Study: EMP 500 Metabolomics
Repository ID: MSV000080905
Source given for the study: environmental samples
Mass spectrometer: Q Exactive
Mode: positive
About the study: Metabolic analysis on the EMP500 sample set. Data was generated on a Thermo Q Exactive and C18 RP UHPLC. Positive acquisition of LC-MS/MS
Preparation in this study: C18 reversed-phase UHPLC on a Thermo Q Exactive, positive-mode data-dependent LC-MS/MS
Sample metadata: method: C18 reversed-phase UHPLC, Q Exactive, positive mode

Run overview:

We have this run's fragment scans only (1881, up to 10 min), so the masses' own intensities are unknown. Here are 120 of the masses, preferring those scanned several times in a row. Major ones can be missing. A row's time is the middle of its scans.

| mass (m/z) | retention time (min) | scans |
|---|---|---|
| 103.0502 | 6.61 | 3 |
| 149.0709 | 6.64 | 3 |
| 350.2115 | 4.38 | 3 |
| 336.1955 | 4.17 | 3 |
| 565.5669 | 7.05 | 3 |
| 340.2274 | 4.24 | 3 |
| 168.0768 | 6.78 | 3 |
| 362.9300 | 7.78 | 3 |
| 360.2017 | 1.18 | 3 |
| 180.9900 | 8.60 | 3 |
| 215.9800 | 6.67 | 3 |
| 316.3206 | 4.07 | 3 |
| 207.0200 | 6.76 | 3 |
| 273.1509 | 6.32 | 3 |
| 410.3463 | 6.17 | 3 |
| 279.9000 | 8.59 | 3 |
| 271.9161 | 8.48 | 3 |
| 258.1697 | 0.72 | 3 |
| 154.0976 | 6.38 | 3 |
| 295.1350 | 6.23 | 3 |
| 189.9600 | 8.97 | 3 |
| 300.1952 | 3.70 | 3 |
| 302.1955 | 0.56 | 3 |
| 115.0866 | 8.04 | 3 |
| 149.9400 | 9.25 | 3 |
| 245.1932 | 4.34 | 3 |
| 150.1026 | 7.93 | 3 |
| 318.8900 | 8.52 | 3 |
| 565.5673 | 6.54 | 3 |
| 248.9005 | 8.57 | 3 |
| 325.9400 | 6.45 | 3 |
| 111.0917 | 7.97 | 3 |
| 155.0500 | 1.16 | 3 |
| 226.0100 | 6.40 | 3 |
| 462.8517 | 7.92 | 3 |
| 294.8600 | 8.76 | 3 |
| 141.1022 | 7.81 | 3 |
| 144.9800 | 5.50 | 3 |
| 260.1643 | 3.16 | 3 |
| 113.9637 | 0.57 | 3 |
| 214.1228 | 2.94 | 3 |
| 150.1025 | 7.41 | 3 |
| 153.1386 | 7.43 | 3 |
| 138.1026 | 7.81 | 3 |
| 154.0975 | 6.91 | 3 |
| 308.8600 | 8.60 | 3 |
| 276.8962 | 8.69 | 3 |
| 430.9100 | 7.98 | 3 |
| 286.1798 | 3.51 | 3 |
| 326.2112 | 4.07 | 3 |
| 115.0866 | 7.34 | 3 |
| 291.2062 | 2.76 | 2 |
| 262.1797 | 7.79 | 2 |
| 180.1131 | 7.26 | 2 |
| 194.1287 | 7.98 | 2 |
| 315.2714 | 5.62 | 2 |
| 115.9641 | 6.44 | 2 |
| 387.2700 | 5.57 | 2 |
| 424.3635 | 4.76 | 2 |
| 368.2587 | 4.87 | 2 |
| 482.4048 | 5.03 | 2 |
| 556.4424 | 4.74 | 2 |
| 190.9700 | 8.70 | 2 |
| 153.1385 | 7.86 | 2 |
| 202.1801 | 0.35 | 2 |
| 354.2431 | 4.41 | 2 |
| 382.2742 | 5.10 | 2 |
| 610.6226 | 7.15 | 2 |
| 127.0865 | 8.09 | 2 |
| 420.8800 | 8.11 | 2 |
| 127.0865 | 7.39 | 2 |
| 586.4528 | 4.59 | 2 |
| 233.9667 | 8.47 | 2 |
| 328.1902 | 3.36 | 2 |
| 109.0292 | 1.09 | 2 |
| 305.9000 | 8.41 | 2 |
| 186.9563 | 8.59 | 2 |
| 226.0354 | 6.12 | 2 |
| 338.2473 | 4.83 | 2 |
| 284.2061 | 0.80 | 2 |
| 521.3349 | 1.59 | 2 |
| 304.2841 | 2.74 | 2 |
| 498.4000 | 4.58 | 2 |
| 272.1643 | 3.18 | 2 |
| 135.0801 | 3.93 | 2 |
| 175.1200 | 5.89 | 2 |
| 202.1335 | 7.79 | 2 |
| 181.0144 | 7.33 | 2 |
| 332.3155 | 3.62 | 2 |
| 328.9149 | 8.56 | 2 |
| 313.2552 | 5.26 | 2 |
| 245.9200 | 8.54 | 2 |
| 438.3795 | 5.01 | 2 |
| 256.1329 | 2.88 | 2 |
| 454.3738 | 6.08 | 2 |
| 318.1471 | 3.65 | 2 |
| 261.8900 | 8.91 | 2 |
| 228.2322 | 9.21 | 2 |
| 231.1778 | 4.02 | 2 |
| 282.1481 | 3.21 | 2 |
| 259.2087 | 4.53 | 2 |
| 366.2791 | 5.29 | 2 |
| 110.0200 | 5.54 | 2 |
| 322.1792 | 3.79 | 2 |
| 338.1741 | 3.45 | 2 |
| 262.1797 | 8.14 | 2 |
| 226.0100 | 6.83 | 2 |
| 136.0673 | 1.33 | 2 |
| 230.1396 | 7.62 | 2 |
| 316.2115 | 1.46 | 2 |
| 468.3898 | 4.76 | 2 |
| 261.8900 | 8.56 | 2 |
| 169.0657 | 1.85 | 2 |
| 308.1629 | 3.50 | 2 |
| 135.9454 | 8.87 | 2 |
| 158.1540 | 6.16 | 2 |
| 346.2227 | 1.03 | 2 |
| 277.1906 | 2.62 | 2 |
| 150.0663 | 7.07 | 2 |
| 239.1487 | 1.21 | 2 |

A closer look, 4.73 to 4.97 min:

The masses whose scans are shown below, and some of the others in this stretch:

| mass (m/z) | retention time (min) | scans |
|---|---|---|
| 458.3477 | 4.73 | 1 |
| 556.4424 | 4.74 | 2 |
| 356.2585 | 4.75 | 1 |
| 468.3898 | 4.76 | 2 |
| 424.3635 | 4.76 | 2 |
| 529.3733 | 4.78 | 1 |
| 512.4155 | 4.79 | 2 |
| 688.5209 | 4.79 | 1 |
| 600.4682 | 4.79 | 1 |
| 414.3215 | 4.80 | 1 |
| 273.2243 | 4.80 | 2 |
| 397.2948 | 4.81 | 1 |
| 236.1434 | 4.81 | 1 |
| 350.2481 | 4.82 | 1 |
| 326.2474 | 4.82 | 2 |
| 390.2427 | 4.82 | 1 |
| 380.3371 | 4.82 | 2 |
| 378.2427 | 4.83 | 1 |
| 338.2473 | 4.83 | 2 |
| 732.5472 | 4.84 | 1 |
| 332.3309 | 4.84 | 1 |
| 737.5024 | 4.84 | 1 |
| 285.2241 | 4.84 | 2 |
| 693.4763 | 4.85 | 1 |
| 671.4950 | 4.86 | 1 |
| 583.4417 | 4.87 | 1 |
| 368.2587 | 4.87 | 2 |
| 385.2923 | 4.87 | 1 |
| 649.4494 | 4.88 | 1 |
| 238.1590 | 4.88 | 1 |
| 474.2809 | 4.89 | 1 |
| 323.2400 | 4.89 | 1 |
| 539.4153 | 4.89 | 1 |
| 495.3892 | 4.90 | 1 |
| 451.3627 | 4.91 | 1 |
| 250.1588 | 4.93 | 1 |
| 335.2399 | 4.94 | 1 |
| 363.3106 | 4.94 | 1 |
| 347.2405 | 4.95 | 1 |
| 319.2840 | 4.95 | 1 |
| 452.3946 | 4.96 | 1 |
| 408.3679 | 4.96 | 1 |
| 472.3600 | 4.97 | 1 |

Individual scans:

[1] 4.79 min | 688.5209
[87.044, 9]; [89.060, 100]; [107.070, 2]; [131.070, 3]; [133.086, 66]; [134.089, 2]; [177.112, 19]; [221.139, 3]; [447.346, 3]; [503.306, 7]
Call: Likely formula C34H70O12 ([M+NH4]+, ion C34H74NO12+). (p = 0.89).
Structure candidates for C34H70O12 [M+NH4]+, most likely first:
  CCCCCCCCCCCCOCCOCCOCCOCCOCCOCCOCCOCCOCCOCCOCCO (36%)
  CCCCCCCCCCC(C)OCCOCCOCCOCCOCCOCCOCCOCCOCCOCCOCCO (in silico) (4%)
  none of these (60%)
Peak formulas, by exact mass:
  m/z 503.306 C22H47O12+ (C12H27N lost)
  m/z 177.112 C8H17O4+
  m/z 133.086 C6H13O3+
  m/z 89.060 C4H9O2+
  m/z 87.044 C4H7O2+

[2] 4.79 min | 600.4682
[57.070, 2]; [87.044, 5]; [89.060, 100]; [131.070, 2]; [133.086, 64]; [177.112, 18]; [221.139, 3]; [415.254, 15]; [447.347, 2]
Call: Likely Polidocanol, CCCCCCCCCCCCOCCOCCOCCOCCOCCOCCOCCOCCOCCO or a close isomer (C30H62O10, [M+NH4]+). (p = 0.86).
Peak formulas, by exact mass:
  m/z 415.254 C18H39O10+ (C12H27N lost)
  m/z 177.112 C8H17O4+
  m/z 133.086 C6H13O3+
  m/z 89.060 C4H9O2+
  m/z 87.044 C4H7O2+

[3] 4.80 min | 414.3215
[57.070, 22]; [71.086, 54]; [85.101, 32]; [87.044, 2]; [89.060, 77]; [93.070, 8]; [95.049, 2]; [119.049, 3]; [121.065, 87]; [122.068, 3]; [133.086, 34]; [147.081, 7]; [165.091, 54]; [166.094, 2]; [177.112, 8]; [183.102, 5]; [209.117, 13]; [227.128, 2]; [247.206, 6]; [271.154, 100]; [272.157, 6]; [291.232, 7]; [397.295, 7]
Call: Tentatively nonoxynol 4, CCCCCCCCCc1ccc(OCCOCCOCCOCCO)cc1 or a related isomer (C23H40O5, [M+NH4]+). (p = 0.51).
Peak formulas, by exact mass:
  m/z 397.295 C23H41O5+ (NH3 lost)
  m/z 271.154 C14H23O5+ (C9H21N lost)
  m/z 209.117 C12H17O3+
  m/z 183.102 C10H15O3+
  m/z 165.091 C10H13O2+
  m/z 147.081 C10H11O+
  m/z 121.065 C8H9O+
  m/z 93.070 C7H9+
  m/z 85.101 C6H13+
  m/z 71.086 C5H11+
  m/z 57.070 C4H9+

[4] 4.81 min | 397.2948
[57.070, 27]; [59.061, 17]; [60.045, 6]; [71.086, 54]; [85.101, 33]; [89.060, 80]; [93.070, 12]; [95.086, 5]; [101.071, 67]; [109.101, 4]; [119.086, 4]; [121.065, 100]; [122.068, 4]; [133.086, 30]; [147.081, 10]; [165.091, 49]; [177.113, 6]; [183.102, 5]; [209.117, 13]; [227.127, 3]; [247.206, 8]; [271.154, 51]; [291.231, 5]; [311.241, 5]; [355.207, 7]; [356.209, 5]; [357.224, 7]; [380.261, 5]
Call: Elutes with scan 3, and the two masses fit one molecule, C23H40O5, as [M+NH4]+ there and [M+H]+ here. That would make the ion C23H41O5+.
Structure candidates for C23H40O5 [M+H]+, most likely first:
  CCCCCCC(C)(C)c1ccc(OCCOCCOCCOCCO)cc1 (8%)
  nonoxynol 4, CCCCCCCCCc1ccc(OCCOCCOCCOCCO)cc1 (7%)
  none of these (85%)
Peak formulas, by exact mass:
  m/z 291.231 C19H31O2+ (C4H10O3 lost)
  m/z 271.154 C14H23O5+ (C9H18 lost)
  m/z 247.206 C17H27O+ (C6H14O4 lost)
  m/z 209.117 C12H17O3+ (C11H24O2 lost)
  m/z 183.102 C10H15O3+
  m/z 165.091 C10H13O2+
  m/z 147.081 C10H11O+
  m/z 121.065 C8H9O+
  m/z 95.086 C7H11+
  m/z 93.070 C7H9+
  m/z 85.101 C6H13+
  m/z 71.086 C5H11+
  m/z 57.070 C4H9+

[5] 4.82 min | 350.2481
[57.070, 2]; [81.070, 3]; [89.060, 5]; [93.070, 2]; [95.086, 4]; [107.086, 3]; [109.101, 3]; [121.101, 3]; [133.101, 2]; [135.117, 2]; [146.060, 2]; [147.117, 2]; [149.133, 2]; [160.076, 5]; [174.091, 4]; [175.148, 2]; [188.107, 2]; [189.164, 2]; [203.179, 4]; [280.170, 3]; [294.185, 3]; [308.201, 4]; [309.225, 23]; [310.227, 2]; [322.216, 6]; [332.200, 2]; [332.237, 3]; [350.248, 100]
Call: Losses from the precursor: H2O to 332.237, C2H4 to 322.216, C3H6 to 308.201, C4H8 to 294.185. Small ions: 149.133 C11H17+, 147.117 C11H15+, 135.117 C10H15+, 133.101 C10H13+, 121.101 C9H13+, 109.101 C8H13+, 107.086 C8H11+, 95.086 C7H11+, 93.070 C7H9+, 89.060 C4H9O2+, 81.070 C6H9+, 57.070 C4H9+. Possible markers: 89.060 (polyethylene glycol unit). No formula scored well. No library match.

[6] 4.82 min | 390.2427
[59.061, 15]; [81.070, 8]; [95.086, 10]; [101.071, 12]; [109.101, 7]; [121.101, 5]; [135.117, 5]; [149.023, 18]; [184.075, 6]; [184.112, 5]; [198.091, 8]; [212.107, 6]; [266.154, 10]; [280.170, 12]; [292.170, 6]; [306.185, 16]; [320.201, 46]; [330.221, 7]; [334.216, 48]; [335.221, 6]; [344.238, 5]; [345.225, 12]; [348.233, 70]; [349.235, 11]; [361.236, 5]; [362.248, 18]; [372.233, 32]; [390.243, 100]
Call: Ion formula probably C26H32NO2+. (p = 0.72).
Peak formulas, by exact mass:
  m/z 390.243 C26H32NO2+ (precursor)
  m/z 372.233 C26H30NO+ (H2O lost)
  m/z 362.248 C25H32NO+ (CO lost)
  m/z 348.233 C24H30NO+ (C2H2O lost)
  m/z 344.238 C25H30N+ (CH2O2 lost)
  m/z 334.216 C23H28NO+ (C3H4O lost)
  m/z 330.221 C24H28N+ (C2H4O2 lost)
  m/z 320.201 C22H26NO+ (C4H6O lost)
  m/z 306.185 C21H24NO+ (C5H8O lost)
  m/z 292.170 C20H22NO+ (C6H10O lost)
  m/z 280.170 C19H22NO+ (C7H10O lost)
  m/z 266.154 C18H20NO+ (C8H12O lost)
  m/z 212.107 C14H14NO+ (C12H18O lost)
  m/z 198.091 C13H12NO+ (C13H20O lost)
  m/z 184.112 C13H14N+
  m/z 184.075 C12H10NO+
  m/z 135.117 C10H15+
  m/z 121.101 C9H13+
  m/z 109.101 C8H13+
  m/z 95.086 C7H11+
  m/z 81.070 C6H9+

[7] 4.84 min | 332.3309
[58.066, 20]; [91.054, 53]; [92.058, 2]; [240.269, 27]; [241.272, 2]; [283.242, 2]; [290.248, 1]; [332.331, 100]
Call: Likely Benzyl-dimethyl-tetradecylammonium, CCCCCCCCCCCCCC[N+](C)(C)Cc1ccccc1 or a close isomer (C23H42N, [M]+). (p = 0.86). Class: Benzene and substituted derivatives.
Peak formulas, by exact mass:
  m/z 332.331 C23H42N+ (precursor)
  m/z 240.269 C16H34N+ (C7H8 lost)
  m/z 91.054 C7H7+
  m/z 58.066 C3H8N+

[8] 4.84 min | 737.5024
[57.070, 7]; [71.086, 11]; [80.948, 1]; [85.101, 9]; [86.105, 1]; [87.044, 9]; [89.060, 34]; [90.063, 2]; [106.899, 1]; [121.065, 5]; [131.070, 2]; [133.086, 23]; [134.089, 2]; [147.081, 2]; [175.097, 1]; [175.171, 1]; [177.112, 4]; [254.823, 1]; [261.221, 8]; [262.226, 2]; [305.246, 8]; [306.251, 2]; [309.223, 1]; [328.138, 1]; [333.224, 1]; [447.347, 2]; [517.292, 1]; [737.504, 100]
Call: Likely formula C36H74O13 ([M+Na]+, ion C36H74NaO13+). (p = 0.87). Class: Organooxygen compounds. Another ion of the same compound would help confirm this.
Peak formulas, by exact mass:
  m/z 737.504 C36H74NaO13+ (precursor)
  m/z 261.221 C18H29O+
  m/z 177.112 C8H17O4+
  m/z 147.081 C10H11O+
  m/z 133.086 C6H13O3+
  m/z 131.070 C6H11O3+
  m/z 121.065 C8H9O+
  m/z 89.060 C4H9O2+
  m/z 87.044 C4H7O2+
  m/z 85.101 C6H13+
  m/z 71.086 C5H11+
  m/z 57.070 C4H9+

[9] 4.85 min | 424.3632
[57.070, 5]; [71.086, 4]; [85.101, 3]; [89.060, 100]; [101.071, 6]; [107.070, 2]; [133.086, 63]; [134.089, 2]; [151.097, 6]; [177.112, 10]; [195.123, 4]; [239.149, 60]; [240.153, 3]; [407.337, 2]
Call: Likely Laureth-5, CCCCCCCCCCCCOCCOCCOCCOCCOCCO or a close isomer (C22H46O6, [M+NH4]+). (p = 0.78).
Structure candidates for C22H46O6 [M+NH4]+, most likely first:
  Laureth-5, CCCCCCCCCCCCOCCOCCOCCOCCOCCO (49%)
  CCCCCCCCCCC(C)OCCOCCOCCOCCOCCO (17%)
  CCCCCCCCCC(CC)OCCOCCOCCOCCOCCO (9%)
  CCCCCCCC(CCCC)OCCOCCOCCOCCOCCO (4%)
  none of these (21%)
Peak formulas, by exact mass:
  m/z 239.149 C10H23O6+ (C12H27N lost)
  m/z 195.123 C8H19O5+
  m/z 151.097 C6H15O4+
  m/z 71.086 C5H11+
  m/z 57.070 C4H9+

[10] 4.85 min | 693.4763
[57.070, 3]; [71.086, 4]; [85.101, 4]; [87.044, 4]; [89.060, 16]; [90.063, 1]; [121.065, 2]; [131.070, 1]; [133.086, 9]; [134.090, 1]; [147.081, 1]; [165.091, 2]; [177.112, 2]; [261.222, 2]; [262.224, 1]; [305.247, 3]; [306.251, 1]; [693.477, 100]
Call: Appears at about the same time as scan 1, and together they fit one molecule, C34H70O12, as [M+NH4]+ there and [M+Na]+ here. Without that clue: Small ions: 89.060 C4H9O2+, 87.044 C4H7O2+, 85.101 C6H13+, 71.086 C5H11+, 57.070 C4H9+. Possible markers: 89.060 (polyethylene glycol unit). Ranked ion formulas (unconfirmed): C36H69O12+, score 0.33. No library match.

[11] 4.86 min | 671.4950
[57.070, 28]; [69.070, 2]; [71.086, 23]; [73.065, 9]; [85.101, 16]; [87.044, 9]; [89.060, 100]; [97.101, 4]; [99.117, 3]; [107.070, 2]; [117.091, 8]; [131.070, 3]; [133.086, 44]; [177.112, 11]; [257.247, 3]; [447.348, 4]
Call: Tentatively CCCCCCCCCCCCOCCOCCOCCOCCOCCOCCOCCOCCOCCOCCOCCO or a related isomer (C34H70O12, [M+H]+). (p = 0.52).
Peak formulas, by exact mass:
  m/z 177.112 C8H17O4+
  m/z 133.086 C6H13O3+
  m/z 117.091 C6H13O2+
  m/z 89.060 C4H9O2+
  m/z 87.044 C4H7O2+
  m/z 85.101 C6H13+
  m/z 73.065 C4H9O+
  m/z 71.086 C5H11+
  m/z 57.070 C4H9+

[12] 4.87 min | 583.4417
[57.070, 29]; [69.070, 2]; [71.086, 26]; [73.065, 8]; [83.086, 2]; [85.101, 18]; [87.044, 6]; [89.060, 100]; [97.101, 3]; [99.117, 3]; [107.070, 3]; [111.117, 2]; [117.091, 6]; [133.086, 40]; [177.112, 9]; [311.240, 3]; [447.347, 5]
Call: Elutes with scan 2, and together they fit one molecule, C30H62O10, as [M+NH4]+ there and [M+H]+ here. Likely Polidocanol, CCCCCCCCCCCCOCCOCCOCCOCCOCCOCCOCCOCCOCCO or a close isomer (C30H62O10, [M+H]+). (p = 0.87). Class: Organooxygen compounds.
Peak formulas, by exact mass:
  m/z 177.112 C8H17O4+
  m/z 133.086 C6H13O3+
  m/z 117.091 C6H13O2+
  m/z 89.060 C4H9O2+
  m/z 87.044 C4H7O2+
  m/z 85.101 C6H13+
  m/z 73.065 C4H9O+
  m/z 71.086 C5H11+
  m/z 57.070 C4H9+

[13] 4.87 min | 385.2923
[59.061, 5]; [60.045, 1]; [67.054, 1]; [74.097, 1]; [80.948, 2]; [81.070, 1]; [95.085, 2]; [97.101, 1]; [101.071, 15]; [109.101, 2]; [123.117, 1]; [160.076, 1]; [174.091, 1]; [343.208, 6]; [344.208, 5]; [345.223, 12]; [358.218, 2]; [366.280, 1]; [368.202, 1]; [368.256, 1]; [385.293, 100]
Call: Ion formula probably C22H41O5+. This scan alone may not settle the call.

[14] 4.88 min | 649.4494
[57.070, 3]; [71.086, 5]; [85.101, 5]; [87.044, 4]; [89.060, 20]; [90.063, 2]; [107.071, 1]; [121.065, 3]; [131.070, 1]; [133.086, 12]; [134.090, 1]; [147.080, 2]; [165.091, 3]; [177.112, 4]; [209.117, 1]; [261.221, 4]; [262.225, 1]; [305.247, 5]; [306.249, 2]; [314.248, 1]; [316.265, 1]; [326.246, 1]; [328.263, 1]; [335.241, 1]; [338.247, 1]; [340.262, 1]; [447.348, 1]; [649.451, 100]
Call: Likely formula C32H66O11 ([M+Na]+, ion C32H66NaO11+). Another ion of the same compound would help confirm this. (p = 0.78).
Peak formulas, by exact mass:
  m/z 649.451 C32H66NaO11+ (precursor)
  m/z 335.241 C17H35O6+
  m/z 305.247 C20H33O2+
  m/z 261.221 C18H29O+
  m/z 177.112 C8H17O4+
  m/z 165.091 C10H13O2+
  m/z 147.080 C10H11O+
  m/z 133.086 C6H13O3+
  m/z 131.070 C6H11O3+
  m/z 121.065 C8H9O+
  m/z 89.060 C4H9O2+
  m/z 87.044 C4H7O2+
  m/z 85.101 C6H13+
  m/z 71.086 C5H11+
  m/z 57.070 C4H9+

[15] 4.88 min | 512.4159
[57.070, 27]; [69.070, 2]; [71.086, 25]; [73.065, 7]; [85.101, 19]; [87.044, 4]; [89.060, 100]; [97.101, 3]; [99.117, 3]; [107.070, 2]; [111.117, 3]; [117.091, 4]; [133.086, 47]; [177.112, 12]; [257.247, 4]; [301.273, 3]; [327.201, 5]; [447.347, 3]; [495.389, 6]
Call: Tentatively Dodecylheptaglycol, CCCCCCCCCCCCOCCOCCOCCOCCOCCOCCOCCO or a related isomer (C26H54O8, [M+NH4]+). (p = 0.54).
Peak formulas, by exact mass:
  m/z 495.389 C26H55O8+ (NH3 lost)
  m/z 327.201 C14H31O8+ (C12H27N lost)
  m/z 257.247 C16H33O2+
  m/z 177.112 C8H17O4+
  m/z 133.086 C6H13O3+
  m/z 117.091 C6H13O2+
  m/z 89.060 C4H9O2+
  m/z 85.101 C6H13+
  m/z 73.065 C4H9O+
  m/z 71.086 C5H11+
  m/z 57.070 C4H9+

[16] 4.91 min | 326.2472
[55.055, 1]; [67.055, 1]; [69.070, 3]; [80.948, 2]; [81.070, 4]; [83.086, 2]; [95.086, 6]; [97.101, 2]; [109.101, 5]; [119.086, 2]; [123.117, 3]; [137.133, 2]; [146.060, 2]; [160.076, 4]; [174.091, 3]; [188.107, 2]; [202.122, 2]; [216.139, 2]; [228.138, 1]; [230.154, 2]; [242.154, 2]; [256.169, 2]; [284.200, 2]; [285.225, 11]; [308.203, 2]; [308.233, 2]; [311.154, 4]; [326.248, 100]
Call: Ion formula probably C22H32NO+. (p = 0.89).
Peak formulas, by exact mass:
  m/z 326.248 C22H32NO+ (precursor)
  m/z 284.200 C19H26NO+ (C3H6 lost)
  m/z 256.169 C17H22NO+ (C5H10 lost)
  m/z 242.154 C16H20NO+ (C6H12 lost)
  m/z 230.154 C15H20NO+ (C7H12 lost)
  m/z 228.138 C15H18NO+ (C7H14 lost)
  m/z 216.139 C14H18NO+ (C8H14 lost)
  m/z 202.122 C13H16NO+ (C9H16 lost)
  m/z 188.107 C12H14NO+ (C10H18 lost)
  m/z 174.091 C11H12NO+ (C11H20 lost)
  m/z 160.076 C10H10NO+ (C12H22 lost)
  m/z 146.060 C9H8NO+ (C13H24 lost)
  m/z 137.133 C10H17+ (C12H15NO lost)
  m/z 123.117 C9H15+
  m/z 119.086 C9H11+
  m/z 109.101 C8H13+
  m/z 97.101 C7H13+
  m/z 95.086 C7H11+
  m/z 83.086 C6H11+
  m/z 81.070 C6H9+
  m/z 69.070 C5H9+
  m/z 67.055 C5H7+
  m/z 55.055 C4H7+

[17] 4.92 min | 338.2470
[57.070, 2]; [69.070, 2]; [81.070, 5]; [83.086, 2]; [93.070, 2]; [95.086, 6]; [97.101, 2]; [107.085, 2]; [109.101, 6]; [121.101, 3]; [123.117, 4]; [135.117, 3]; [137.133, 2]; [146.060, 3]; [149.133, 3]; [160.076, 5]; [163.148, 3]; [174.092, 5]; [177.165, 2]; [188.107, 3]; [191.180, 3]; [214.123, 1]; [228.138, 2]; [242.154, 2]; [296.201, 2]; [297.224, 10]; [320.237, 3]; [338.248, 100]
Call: Ion formula probably C23H32NO+. (p = 0.70).
Peak formulas, by exact mass:
  m/z 338.248 C23H32NO+ (precursor)
  m/z 320.237 C23H30N+ (H2O lost)
  m/z 296.201 C20H26NO+ (C3H6 lost)
  m/z 242.154 C16H20NO+ (C7H12 lost)
  m/z 228.138 C15H18NO+ (C8H14 lost)
  m/z 214.123 C14H16NO+ (C9H16 lost)
  m/z 191.180 C14H23+ (C9H9NO lost)
  m/z 188.107 C12H14NO+ (C11H18 lost)
  m/z 177.165 C13H21+ (C10H11NO lost)
  m/z 174.092 C11H12NO+ (C12H20 lost)
  m/z 163.148 C12H19+ (C11H13NO lost)
  m/z 160.076 C10H10NO+ (C13H22 lost)
  m/z 149.133 C11H17+ (C12H15NO lost)
  m/z 146.060 C9H8NO+ (C14H24 lost)
  m/z 137.133 C10H17+
  m/z 135.117 C10H15+
  m/z 123.117 C9H15+
  m/z 121.101 C9H13+
  m/z 109.101 C8H13+
  m/z 107.085 C8H11+
  m/z 97.101 C7H13+
  m/z 95.086 C7H11+
  m/z 93.070 C7H9+
  m/z 83.086 C6H11+
  m/z 81.070 C6H9+
  m/z 69.070 C5H9+
  m/z 57.070 C4H9+

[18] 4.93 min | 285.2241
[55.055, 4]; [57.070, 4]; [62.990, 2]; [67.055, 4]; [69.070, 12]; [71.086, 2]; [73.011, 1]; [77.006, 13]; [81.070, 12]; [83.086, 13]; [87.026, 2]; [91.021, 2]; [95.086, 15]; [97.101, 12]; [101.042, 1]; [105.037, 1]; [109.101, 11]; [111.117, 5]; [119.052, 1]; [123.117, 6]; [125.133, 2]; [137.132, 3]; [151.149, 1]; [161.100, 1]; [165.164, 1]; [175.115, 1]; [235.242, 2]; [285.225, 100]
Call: Small ions: 165.164 C12H21+, 151.149 C11H19+, 137.132 C10H17+, 125.133 C9H17+, 123.117 C9H15+, 111.117 C8H15+, 109.101 C8H13+, 97.101 C7H13+, 95.086 C7H11+, 83.086 C6H11+, 81.070 C6H9+, 71.086 C5H11+, 69.070 C5H9+, 67.055 C5H7+, 57.070 C4H9+, 55.055 C4H7+. Ranked ion formulas (unconfirmed): C17H33OS+, score 0.29. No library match.

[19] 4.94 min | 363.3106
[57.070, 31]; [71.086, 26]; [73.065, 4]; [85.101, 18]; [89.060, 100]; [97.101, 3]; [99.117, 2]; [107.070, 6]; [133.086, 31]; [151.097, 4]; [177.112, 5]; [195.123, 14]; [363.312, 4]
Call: Putatively 3,6,9,12-Tetraoxatetracosan-1-ol (C20H42O5, [M+H]+): CCCCCCCCCCCCOCCOCCOCCOCCO Chain, branch and double-bond positions are not determined.
Peak formulas, by exact mass:
  m/z 363.312 C20H43O5+ (precursor)
  m/z 195.123 C8H19O5+ (C12H24 lost)
  m/z 151.097 C6H15O4+
  m/z 107.070 C4H11O3+
  m/z 99.117 C7H15+
  m/z 97.101 C7H13+
  m/z 85.101 C6H13+
  m/z 73.065 C4H9O+
  m/z 71.086 C5H11+
  m/z 57.070 C4H9+

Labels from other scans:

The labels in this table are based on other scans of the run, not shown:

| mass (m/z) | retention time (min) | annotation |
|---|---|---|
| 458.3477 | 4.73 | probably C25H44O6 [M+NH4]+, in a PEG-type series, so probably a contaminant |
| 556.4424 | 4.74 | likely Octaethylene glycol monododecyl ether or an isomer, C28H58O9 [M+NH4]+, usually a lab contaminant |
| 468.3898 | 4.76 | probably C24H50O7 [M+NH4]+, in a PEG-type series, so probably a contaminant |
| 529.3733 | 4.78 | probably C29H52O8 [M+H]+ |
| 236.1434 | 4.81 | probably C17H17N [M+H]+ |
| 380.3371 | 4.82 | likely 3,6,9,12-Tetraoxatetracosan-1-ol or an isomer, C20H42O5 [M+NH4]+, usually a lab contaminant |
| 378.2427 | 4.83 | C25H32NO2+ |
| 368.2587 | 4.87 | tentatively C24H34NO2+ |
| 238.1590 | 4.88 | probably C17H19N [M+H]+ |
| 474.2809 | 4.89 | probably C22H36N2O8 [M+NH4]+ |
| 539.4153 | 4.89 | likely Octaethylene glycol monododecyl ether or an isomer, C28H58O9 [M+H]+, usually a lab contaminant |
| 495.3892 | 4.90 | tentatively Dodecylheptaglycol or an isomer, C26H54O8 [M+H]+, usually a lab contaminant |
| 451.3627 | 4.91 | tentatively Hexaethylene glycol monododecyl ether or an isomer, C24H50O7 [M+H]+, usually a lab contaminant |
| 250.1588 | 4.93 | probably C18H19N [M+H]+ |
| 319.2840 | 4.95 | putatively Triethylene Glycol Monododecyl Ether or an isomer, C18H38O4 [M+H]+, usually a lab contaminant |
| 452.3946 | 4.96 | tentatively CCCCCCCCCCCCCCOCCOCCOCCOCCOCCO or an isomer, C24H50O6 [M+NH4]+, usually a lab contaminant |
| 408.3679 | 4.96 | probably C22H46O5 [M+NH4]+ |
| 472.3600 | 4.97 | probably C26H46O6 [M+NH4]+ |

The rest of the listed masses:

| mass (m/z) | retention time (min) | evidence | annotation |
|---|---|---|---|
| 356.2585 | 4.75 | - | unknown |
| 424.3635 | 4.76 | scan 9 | likely Laureth-5 or an isomer, C22H46O6 [M+NH4]+, usually a lab contaminant |
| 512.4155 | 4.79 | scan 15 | tentatively Dodecylheptaglycol or an isomer, C26H54O8 [M+NH4]+, usually a lab contaminant |
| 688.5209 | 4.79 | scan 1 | probably C34H70O12 [M+NH4]+, in a PEG-type series, so probably a contaminant |
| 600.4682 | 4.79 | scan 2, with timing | probably [M+NH4]+ of the molecule that gives 583.4417 (likely Polidocanol or an isomer), usually a lab contaminant |
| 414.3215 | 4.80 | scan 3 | tentatively nonoxynol 4 or an isomer, C23H40O5 [M+NH4]+, usually a lab contaminant |
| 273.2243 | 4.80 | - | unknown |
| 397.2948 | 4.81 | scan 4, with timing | probably [M+H]+ of the molecule that gives 414.3215 (tentatively nonoxynol 4 or an isomer), usually a lab contaminant |
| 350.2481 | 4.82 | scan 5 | unknown |
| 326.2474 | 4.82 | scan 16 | tentatively C22H32NO+ |
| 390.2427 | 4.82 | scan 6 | tentatively C26H32NO2+ |
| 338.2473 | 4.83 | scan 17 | tentatively C23H32NO+ |
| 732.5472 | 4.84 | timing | probably [M+NH4]+ of the molecule that gives 737.5024 (C36H74O13) |
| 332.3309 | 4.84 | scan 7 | likely Benzyl-dimethyl-tetradecylammonium or an isomer, C23H42N [M]+, usually a lab contaminant |
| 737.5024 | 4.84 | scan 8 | probably C36H74O13 [M+Na]+ |
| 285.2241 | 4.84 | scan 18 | unknown |
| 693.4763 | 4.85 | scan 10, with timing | probably [M+Na]+ of the molecule that gives 671.4950 (C34H70O12), usually a lab contaminant |
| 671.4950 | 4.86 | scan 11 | tentatively CCCCCCCCCCCCOCCOCCOCCOCCOCCOCCOCCOCCOCCOCCOCCO or an isomer, C34H70O12 [M+H]+, usually a lab contaminant |
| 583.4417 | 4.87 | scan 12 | likely Polidocanol or an isomer, C30H62O10 [M+H]+, usually a lab contaminant |
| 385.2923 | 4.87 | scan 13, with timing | tentatively C22H41O5+, though it may just be [M+Na]+ of the molecule that gives 363.3106 (putatively 3,6,9,12-Tetraoxatetracosan-1-ol or an isomer), usually a lab contaminant |
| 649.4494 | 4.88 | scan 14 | probably C32H66O11 [M+Na]+ |
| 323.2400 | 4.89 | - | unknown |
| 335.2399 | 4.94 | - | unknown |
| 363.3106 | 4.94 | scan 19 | putatively 3,6,9,12-Tetraoxatetracosan-1-ol or an isomer, C20H42O5 [M+H]+, usually a lab contaminant |
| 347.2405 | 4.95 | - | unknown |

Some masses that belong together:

- At 4.80 min, 2 masses probably come from one molecule, tentatively nonoxynol 4 or an isomer (C23H40O5), usually a lab contaminant: 414.3215 [M+NH4]+ and 397.2948 [M+H]+.
- At 4.84 min, 2 masses probably come from one molecule, C36H74O13: 737.5024 [M+Na]+ and 732.5472 [M+NH4]+.
- At 4.86 min, 2 masses probably come from one molecule, tentatively CCCCCCCCCCCCOCCOCCOCCOCCOCCOCCOCCOCCOCCOCCOCCO or an isomer (C34H70O12), usually a lab contaminant: 671.4950 [M+H]+ and 693.4763 [M+Na]+.
- At 4.87 min, 2 masses probably come from one molecule, likely Polidocanol or an isomer (C30H62O10), usually a lab contaminant: 583.4417 [M+H]+ and 600.4682 [M+NH4]+.